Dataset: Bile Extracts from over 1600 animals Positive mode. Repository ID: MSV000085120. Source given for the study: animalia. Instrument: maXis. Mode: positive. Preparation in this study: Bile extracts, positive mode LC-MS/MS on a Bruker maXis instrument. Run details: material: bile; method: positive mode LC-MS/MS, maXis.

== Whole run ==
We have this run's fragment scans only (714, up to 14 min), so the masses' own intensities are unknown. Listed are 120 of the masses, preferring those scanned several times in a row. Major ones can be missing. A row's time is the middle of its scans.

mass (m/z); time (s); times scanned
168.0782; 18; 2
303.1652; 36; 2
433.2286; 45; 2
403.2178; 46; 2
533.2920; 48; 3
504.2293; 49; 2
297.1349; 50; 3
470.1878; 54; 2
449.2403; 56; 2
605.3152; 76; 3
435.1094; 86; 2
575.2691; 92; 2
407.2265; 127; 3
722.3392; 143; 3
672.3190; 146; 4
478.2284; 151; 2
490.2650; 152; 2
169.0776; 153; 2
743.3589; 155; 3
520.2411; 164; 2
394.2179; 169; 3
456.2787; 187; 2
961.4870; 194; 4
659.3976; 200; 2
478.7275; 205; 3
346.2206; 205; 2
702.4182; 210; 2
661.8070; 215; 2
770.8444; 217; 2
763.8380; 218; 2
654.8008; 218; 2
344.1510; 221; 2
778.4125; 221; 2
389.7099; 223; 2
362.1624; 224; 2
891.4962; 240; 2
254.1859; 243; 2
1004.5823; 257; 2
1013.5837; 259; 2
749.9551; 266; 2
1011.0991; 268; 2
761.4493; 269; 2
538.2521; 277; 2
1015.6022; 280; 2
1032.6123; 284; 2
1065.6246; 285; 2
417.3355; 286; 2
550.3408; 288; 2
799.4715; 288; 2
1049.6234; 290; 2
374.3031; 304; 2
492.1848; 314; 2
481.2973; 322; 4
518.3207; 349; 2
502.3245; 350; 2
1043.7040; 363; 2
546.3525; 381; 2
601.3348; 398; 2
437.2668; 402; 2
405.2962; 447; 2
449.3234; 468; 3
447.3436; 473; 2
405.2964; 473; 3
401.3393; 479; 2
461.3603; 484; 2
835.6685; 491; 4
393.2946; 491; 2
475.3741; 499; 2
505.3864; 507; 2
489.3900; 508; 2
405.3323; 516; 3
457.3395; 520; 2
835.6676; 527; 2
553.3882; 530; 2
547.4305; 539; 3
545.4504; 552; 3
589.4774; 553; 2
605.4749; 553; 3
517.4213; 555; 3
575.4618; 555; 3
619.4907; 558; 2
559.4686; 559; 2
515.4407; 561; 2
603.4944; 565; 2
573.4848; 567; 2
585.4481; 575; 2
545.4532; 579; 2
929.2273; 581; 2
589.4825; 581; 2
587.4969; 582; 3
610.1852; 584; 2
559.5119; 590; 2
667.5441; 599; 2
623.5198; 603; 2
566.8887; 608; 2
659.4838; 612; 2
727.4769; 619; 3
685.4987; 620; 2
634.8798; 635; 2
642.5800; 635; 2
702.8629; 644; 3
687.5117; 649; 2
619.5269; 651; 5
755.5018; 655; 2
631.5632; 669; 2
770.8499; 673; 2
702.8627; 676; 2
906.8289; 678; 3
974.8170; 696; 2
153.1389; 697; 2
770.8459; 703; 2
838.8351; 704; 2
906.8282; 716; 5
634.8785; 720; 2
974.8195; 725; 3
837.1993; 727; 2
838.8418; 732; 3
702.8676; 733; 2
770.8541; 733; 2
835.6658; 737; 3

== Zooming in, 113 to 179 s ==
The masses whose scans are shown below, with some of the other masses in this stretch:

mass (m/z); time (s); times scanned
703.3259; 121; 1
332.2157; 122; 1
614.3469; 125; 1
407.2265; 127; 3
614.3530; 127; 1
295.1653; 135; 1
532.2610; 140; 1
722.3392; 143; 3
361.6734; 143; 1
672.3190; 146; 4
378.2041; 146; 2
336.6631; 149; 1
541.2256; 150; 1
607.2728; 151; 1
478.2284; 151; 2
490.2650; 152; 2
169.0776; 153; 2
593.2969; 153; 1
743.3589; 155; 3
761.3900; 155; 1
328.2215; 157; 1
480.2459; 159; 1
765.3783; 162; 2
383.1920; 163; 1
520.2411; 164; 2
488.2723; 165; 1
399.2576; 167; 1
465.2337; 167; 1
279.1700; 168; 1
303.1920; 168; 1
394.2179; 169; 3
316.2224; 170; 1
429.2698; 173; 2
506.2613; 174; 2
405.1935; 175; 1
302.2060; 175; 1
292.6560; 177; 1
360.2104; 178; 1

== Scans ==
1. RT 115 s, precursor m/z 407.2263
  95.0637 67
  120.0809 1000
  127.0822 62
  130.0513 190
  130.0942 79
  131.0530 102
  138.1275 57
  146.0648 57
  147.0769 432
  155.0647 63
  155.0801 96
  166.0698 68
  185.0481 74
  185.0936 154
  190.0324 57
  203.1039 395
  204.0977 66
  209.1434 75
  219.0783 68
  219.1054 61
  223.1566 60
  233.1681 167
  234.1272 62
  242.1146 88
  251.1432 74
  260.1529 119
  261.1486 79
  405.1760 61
C20H31N4O5+; most likely C20H30N4O5 as [M+H]+. No structure assigned. This scan alone may not settle the call.
Peak assignments: m/z 120.0809 C8H10N+ | m/z 130.0513 C5H8NO3+ | m/z 138.1275 C9H16N+ | m/z 147.0769 C5H11N2O3+ | m/z 185.0936 C8H13N2O3+ | m/z 203.1039 C8H15N2O4+ | m/z 204.0977 C7H14N3O4+ | m/z 219.0783 C11H11N2O3+ (loss of C9H20N2O2) | m/z 223.1566 C11H19N4O+ (loss of C9H12O4) | m/z 234.1272 C17H16N+ | m/z 242.1146 C10H16N3O4+ (loss of C10H15NO) | m/z 251.1432 C18H19O+ | m/z 261.1486 C16H21O3+ (loss of C4H10N4O2)
Candidates for C20H30N4O5 [M+H]+, with the chance of each: 0.34 Phe-Leu-Gln, CC(C)CC(NC(=O)C(N)Cc1ccccc1)C(=O)NC(CCC(N)=O)C(=O)O | 0.08 Phe-Ile-Gln, CCC(C)C(NC(=O)C(N)Cc1ccccc1)C(=O)NC(CCC(N)=O)C(=O)O | 0.58 not listed

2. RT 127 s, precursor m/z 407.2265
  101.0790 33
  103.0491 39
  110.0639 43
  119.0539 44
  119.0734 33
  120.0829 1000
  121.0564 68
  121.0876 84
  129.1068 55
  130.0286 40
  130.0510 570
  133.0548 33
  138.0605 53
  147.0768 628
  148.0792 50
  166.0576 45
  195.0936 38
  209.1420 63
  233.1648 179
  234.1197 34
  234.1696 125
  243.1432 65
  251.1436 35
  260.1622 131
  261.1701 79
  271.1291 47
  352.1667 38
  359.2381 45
C20H31N4O5+; most likely C20H30N4O5 as [M+H]+. No structure assigned. Class: Polypeptides.
Peak assignments: m/z 130.0510 C5H8NO3+ | m/z 147.0768 C5H11N2O3+ | m/z 233.1648 C14H21N2O+ (loss of C6H10N2O4) | m/z 234.1696 C11H24NO4+ (loss of C9H7N3O) | m/z 260.1622 C11H22N3O4+ (loss of C9H9NO) | m/z 271.1291 C12H19N2O5+ (loss of C8H12N2)
Candidates for C20H30N4O5 [M+H]+, with the chance of each: 0.47 Phe-Leu-Gln, CC(C)CC(NC(=O)C(N)Cc1ccccc1)C(=O)NC(CCC(N)=O)C(=O)O | 0.10 Phe-Ile-Gln, CCC(C)C(NC(=O)C(N)Cc1ccccc1)C(=O)NC(CCC(N)=O)C(=O)O | 0.43 not listed

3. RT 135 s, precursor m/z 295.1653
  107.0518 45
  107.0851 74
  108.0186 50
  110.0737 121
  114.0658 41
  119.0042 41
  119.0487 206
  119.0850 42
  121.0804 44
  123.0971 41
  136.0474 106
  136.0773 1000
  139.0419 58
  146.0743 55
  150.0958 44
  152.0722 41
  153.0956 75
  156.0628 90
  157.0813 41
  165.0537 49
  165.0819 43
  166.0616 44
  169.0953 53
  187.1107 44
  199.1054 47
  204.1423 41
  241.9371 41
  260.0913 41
C15H23N2O4+; most likely C15H22N2O4 as [M+H]+. No structure assigned.
Peak assignments: m/z 107.0851 C8H11+ (loss of C7H12N2O4) | m/z 119.0487 C8H7O+ (loss of C7H16N2O3) | m/z 119.0850 C9H11+ (loss of C6H12N2O4) | m/z 136.0773 C8H10NO+ (loss of C7H13NO3) | m/z 152.0722 C8H10NO2+ (loss of C7H13NO2)

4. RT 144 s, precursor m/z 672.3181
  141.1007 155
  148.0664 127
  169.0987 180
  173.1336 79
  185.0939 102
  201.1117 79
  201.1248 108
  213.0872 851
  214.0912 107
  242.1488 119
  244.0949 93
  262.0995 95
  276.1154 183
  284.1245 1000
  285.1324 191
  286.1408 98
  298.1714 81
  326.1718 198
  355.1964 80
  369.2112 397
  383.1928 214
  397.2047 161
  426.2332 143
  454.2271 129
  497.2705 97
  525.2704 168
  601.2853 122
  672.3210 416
Tentative composition C28H46N7O12+.
Peak assignments: m/z 169.0987 C8H13N2O2+ | m/z 173.1336 C13H17+ | m/z 185.0939 C8H13N2O3+ | m/z 201.1248 C9H17N2O3+ | m/z 298.1714 C9H24N5O6+ | m/z 601.2853 C25H41N6O11+ (loss of C3H5NO) | m/z 672.3210 C28H46N7O12+ precursor

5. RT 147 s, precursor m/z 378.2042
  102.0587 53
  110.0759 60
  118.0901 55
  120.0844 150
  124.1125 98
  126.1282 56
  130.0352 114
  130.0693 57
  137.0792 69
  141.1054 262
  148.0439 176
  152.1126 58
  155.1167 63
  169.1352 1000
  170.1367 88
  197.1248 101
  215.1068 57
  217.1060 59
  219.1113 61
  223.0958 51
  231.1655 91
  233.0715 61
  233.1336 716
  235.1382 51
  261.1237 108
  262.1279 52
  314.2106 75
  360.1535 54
Tentative composition C16H32N3O5S+.
Peak assignments: m/z 120.0844 C5H14NS+ | m/z 124.1125 C8H14N+ | m/z 126.1282 C8H16N+ | m/z 130.0693 C6H12NS+ | m/z 148.0439 C5H10NO2S+ | m/z 169.1352 C9H17N2O+ | m/z 215.1068 C14H15O2+ | m/z 233.1336 C10H21N2O2S+ (loss of C6H11NO3) | m/z 314.2106 C15H28N3O4+ (loss of CH4OS)
Candidates for C16H31N3O5S [M+H]+, with the chance of each: 0.08 CCC(C)C(NC(=O)C(N)CCS(C)=O)C(=O)NC(C(=O)O)C(C)C (in silico) | 0.04 CC(C)CC(NC(=O)C(N)CCS(C)=O)C(=O)NC(C(=O)O)C(C)C (in silico) | 0.88 not listed

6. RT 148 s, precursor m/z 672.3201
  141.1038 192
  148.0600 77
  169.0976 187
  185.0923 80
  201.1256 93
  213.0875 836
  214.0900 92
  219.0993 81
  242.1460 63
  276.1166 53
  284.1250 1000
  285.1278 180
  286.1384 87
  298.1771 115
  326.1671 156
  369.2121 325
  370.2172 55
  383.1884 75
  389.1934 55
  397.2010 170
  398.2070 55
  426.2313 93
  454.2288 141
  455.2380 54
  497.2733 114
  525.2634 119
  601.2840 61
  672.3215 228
By mass alone: 141.1038 C7H13N2O+. Formula: undetermined. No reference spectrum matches.

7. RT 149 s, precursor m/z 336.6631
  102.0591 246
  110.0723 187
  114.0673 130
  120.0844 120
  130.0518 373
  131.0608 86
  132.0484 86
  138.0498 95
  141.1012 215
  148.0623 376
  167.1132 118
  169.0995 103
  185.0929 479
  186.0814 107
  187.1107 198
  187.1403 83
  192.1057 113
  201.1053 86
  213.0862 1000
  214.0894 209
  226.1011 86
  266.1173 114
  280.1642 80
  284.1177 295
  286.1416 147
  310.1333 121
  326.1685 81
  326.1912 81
Formula: undetermined. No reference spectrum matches.

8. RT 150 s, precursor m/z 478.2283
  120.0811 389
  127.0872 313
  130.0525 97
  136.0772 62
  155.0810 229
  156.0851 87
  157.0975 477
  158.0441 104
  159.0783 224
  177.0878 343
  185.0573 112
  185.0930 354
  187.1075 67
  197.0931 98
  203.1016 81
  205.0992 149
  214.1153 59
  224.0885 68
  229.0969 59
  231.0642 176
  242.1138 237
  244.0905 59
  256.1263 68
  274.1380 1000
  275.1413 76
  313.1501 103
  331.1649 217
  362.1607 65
Tentative composition C22H32N5O7+. This spectrum alone may not be enough to confirm it.
Peak assignments: m/z 120.0811 C8H10N+ | m/z 127.0872 C6H11N2O+ | m/z 136.0772 C8H10NO+ | m/z 155.0810 C7H11N2O2+ | m/z 157.0975 C7H13N2O2+ | m/z 177.0878 C6H13N2O4+ | m/z 185.0573 C7H9N2O4+ | m/z 185.0930 C8H13N2O3+ | m/z 187.1075 C8H15N2O3+ | m/z 197.0931 C9H13N2O3+ | m/z 205.0992 C11H13N2O2+ | m/z 224.0885 C6H14N3O6+ | m/z 229.0969 C13H13N2O2+ | m/z 242.1138 C10H16N3O4+ | m/z 256.1263 C6H18N5O6+ | m/z 274.1380 C6H20N5O7+ | m/z 313.1501 C13H21N4O5+ (loss of C9H11NO2)
Candidates for C22H31N5O7 [M+H]+, with the chance of each: 0.12 NC(=O)CCC(NC(=O)C(N)Cc1ccccc1)C(=O)N1CCCC1C(=O)NC(CO)C(=O)O (in silico) | 0.88 not listed

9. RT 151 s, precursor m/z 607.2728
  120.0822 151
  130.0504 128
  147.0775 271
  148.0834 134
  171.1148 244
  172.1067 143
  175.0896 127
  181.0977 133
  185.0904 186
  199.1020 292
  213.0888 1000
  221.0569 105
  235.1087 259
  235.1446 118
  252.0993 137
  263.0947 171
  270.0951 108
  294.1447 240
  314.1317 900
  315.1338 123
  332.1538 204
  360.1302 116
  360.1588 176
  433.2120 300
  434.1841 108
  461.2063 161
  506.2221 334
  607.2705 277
By mass alone: 130.0504 C5H8NO3+, 120.0822 C8H10N+. Formula: undetermined. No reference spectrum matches.

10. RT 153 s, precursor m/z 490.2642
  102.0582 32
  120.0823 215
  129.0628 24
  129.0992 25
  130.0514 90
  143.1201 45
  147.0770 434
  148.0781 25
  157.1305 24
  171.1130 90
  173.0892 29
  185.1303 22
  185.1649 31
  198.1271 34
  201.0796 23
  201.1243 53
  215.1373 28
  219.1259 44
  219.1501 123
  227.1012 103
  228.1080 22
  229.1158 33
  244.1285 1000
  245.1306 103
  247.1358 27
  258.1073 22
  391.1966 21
The ion is C24H36N5O6+.
Peak assignments: m/z 120.0823 C8H10N+ | m/z 130.0514 C5H8NO3+ | m/z 147.0770 C5H11N2O3+ | m/z 171.1130 C8H15N2O2+ | m/z 201.1243 C9H17N2O3+ | m/z 219.1501 C13H19N2O+ | m/z 244.1285 C10H18N3O4+

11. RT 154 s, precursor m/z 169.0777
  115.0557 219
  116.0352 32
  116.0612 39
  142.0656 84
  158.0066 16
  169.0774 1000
By mass alone: 142.0656 C10H8N+, 115.0557 C9H7+. Formula: undetermined. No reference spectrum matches.

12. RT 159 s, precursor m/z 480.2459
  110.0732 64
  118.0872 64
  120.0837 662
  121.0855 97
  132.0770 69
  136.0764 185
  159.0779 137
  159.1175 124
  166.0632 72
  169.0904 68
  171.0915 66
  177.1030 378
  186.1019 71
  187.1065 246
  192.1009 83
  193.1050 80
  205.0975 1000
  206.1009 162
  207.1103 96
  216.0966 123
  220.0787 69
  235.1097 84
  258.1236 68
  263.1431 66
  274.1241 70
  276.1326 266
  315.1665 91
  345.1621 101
By mass alone: 159.1175 C12H15+, 118.0872 C5H12NO2+. Formula: undetermined. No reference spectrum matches.

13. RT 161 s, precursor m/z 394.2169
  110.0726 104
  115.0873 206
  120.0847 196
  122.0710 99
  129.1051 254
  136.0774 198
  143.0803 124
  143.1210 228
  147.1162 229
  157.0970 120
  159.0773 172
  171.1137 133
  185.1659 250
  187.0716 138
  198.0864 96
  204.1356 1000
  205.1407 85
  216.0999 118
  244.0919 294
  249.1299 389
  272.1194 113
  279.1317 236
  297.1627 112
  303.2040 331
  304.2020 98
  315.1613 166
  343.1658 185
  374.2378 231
By mass alone: 115.0873 C5H11N2O+. Formula: undetermined. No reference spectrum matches.

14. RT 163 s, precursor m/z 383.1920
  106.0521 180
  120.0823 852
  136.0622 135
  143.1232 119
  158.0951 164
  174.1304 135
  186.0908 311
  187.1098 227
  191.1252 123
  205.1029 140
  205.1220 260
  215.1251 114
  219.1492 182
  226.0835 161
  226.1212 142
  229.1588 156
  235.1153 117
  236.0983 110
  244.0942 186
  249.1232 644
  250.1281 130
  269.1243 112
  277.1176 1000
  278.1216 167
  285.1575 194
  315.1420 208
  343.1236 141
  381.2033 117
By mass alone: 120.0823 C8H10N+. Formula: undetermined. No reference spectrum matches.

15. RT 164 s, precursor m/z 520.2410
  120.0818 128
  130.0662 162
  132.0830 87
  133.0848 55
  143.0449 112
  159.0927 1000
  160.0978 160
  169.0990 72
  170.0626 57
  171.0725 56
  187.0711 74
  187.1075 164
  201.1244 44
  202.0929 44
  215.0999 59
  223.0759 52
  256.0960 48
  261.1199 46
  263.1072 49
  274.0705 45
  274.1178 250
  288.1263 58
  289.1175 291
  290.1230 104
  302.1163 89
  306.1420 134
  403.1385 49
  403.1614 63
By mass alone: 143.0449 C5H7N2O3+, 130.0662 C9H8N+, 120.0818 C8H10N+. Formula: undetermined. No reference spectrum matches.

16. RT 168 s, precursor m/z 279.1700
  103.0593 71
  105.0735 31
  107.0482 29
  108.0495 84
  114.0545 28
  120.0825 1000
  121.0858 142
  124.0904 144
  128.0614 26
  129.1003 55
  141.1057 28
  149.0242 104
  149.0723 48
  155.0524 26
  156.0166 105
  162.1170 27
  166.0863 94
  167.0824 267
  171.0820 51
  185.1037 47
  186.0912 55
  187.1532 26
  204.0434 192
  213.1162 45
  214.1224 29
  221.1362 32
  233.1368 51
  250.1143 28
C15H23N2O3+; most likely C15H22N2O3 as [M+H]+. No structure assigned.
Peak assignments: m/z 120.0825 C8H10N+ (loss of C7H13NO3) | m/z 149.0242 C8H5O3+ (loss of C7H18N2) | m/z 149.0723 C8H9N2O+ (loss of C7H14O2) | m/z 166.0863 C9H12NO2+ (loss of C6H11NO) | m/z 167.0824 C8H11N2O2+ (loss of C7H12O) | m/z 171.0820 C12H11O+ | m/z 186.0912 C12H12NO+

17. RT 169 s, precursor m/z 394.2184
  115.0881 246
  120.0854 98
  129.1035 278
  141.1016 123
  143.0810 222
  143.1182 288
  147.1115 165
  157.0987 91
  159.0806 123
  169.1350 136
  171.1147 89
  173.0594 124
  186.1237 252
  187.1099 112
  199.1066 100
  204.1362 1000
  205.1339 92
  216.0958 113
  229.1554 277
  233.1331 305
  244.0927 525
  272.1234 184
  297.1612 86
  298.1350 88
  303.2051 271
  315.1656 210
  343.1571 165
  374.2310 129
By mass alone: 169.1350 C9H17N2O+, 129.1035 C6H13N2O+, 115.0881 C5H11N2O+. Formula: undetermined. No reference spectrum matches.

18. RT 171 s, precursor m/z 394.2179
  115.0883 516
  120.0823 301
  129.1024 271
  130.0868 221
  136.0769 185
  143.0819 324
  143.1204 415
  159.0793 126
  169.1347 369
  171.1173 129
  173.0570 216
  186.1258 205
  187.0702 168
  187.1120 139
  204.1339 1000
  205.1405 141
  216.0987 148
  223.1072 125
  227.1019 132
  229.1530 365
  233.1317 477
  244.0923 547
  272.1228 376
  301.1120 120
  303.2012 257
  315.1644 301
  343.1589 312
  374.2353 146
By mass alone: 171.1173 C13H15+, 136.0769 C8H10NO+, 120.0823 C8H10N+, 115.0883 C5H11N2O+. Formula: undetermined. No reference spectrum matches.

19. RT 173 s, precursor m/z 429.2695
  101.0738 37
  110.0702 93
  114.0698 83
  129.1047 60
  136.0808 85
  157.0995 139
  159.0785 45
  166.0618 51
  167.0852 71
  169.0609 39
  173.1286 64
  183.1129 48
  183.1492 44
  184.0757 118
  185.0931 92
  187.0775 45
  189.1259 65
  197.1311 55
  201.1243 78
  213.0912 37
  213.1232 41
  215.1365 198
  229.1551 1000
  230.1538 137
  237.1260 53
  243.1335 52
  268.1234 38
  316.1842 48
C20H37N4O6+; most likely C20H36N4O6 as [M+H]+. No structure assigned.
Peak assignments: m/z 166.0618 C7H8N3O2+ | m/z 167.0852 C13H11+ | m/z 173.1286 C8H17N2O2+ | m/z 183.1129 C9H15N2O2+ | m/z 183.1492 C10H19N2O+ | m/z 184.0757 C12H10NO+ | m/z 185.0931 C8H13N2O3+ | m/z 187.0775 C12H11O2+ | m/z 201.1243 C9H17N2O3+ | m/z 213.1232 C10H17N2O3+ | m/z 229.1551 C11H21N2O3+ | m/z 230.1538 C15H20NO+ | m/z 237.1260 C12H17N2O3+ (loss of C8H20N2O3) | m/z 243.1335 C11H19N2O4+ (loss of C9H18N2O2)
Candidates for C20H36N4O6 [M+H]+, with the chance of each: 0.05 CCC(C)C(N)C(=O)NC(CO)C(=O)N1CCCC1C(=O)NC(C(=O)O)C(C)CC (in silico) | 0.03 CCC(C)C(NC(=O)C1CCCN1C(=O)C(NC(=O)C(N)C(C)C)C(C)O)C(=O)O (in silico) | 0.03 CC(C)CC(NC(=O)C1CCCN1C(=O)C(NC(=O)C(N)C(C)C)C(C)O)C(=O)O (in silico) | 0.89 not listed

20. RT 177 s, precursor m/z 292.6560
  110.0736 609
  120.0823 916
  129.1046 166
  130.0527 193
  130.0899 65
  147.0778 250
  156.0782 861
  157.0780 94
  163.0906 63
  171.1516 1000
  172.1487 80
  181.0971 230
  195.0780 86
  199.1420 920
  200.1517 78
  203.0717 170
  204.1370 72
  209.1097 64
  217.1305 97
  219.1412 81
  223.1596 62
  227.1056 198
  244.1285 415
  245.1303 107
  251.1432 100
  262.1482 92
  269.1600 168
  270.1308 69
Formula: undetermined. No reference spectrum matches.

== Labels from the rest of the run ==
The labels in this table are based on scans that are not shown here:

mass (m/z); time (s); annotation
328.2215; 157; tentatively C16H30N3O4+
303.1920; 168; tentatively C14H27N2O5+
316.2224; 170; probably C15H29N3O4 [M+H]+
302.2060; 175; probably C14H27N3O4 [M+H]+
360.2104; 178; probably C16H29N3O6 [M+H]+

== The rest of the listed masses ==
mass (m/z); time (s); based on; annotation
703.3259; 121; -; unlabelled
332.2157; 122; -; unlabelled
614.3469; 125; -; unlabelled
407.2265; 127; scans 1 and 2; probably C20H30N4O5 [M+H]+
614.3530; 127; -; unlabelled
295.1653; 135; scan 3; probably C15H22N2O4 [M+H]+
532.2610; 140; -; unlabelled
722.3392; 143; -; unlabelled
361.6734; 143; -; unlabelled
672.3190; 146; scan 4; tentatively C28H46N7O12+
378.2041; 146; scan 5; tentatively C16H32N3O5S+
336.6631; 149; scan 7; unlabelled
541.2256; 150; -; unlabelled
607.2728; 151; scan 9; unlabelled
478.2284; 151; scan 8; tentatively C22H32N5O7+
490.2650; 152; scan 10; C24H36N5O6+
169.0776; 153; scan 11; unlabelled
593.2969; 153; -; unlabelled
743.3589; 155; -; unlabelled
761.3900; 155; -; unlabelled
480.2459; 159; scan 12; unlabelled
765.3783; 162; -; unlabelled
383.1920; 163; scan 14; unlabelled
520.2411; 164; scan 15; unlabelled
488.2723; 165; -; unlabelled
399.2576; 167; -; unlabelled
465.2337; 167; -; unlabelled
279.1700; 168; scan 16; probably C15H22N2O3 [M+H]+
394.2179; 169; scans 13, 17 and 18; unlabelled
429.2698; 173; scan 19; probably C20H36N4O6 [M+H]+
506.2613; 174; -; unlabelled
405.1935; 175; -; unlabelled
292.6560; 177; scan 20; unlabelled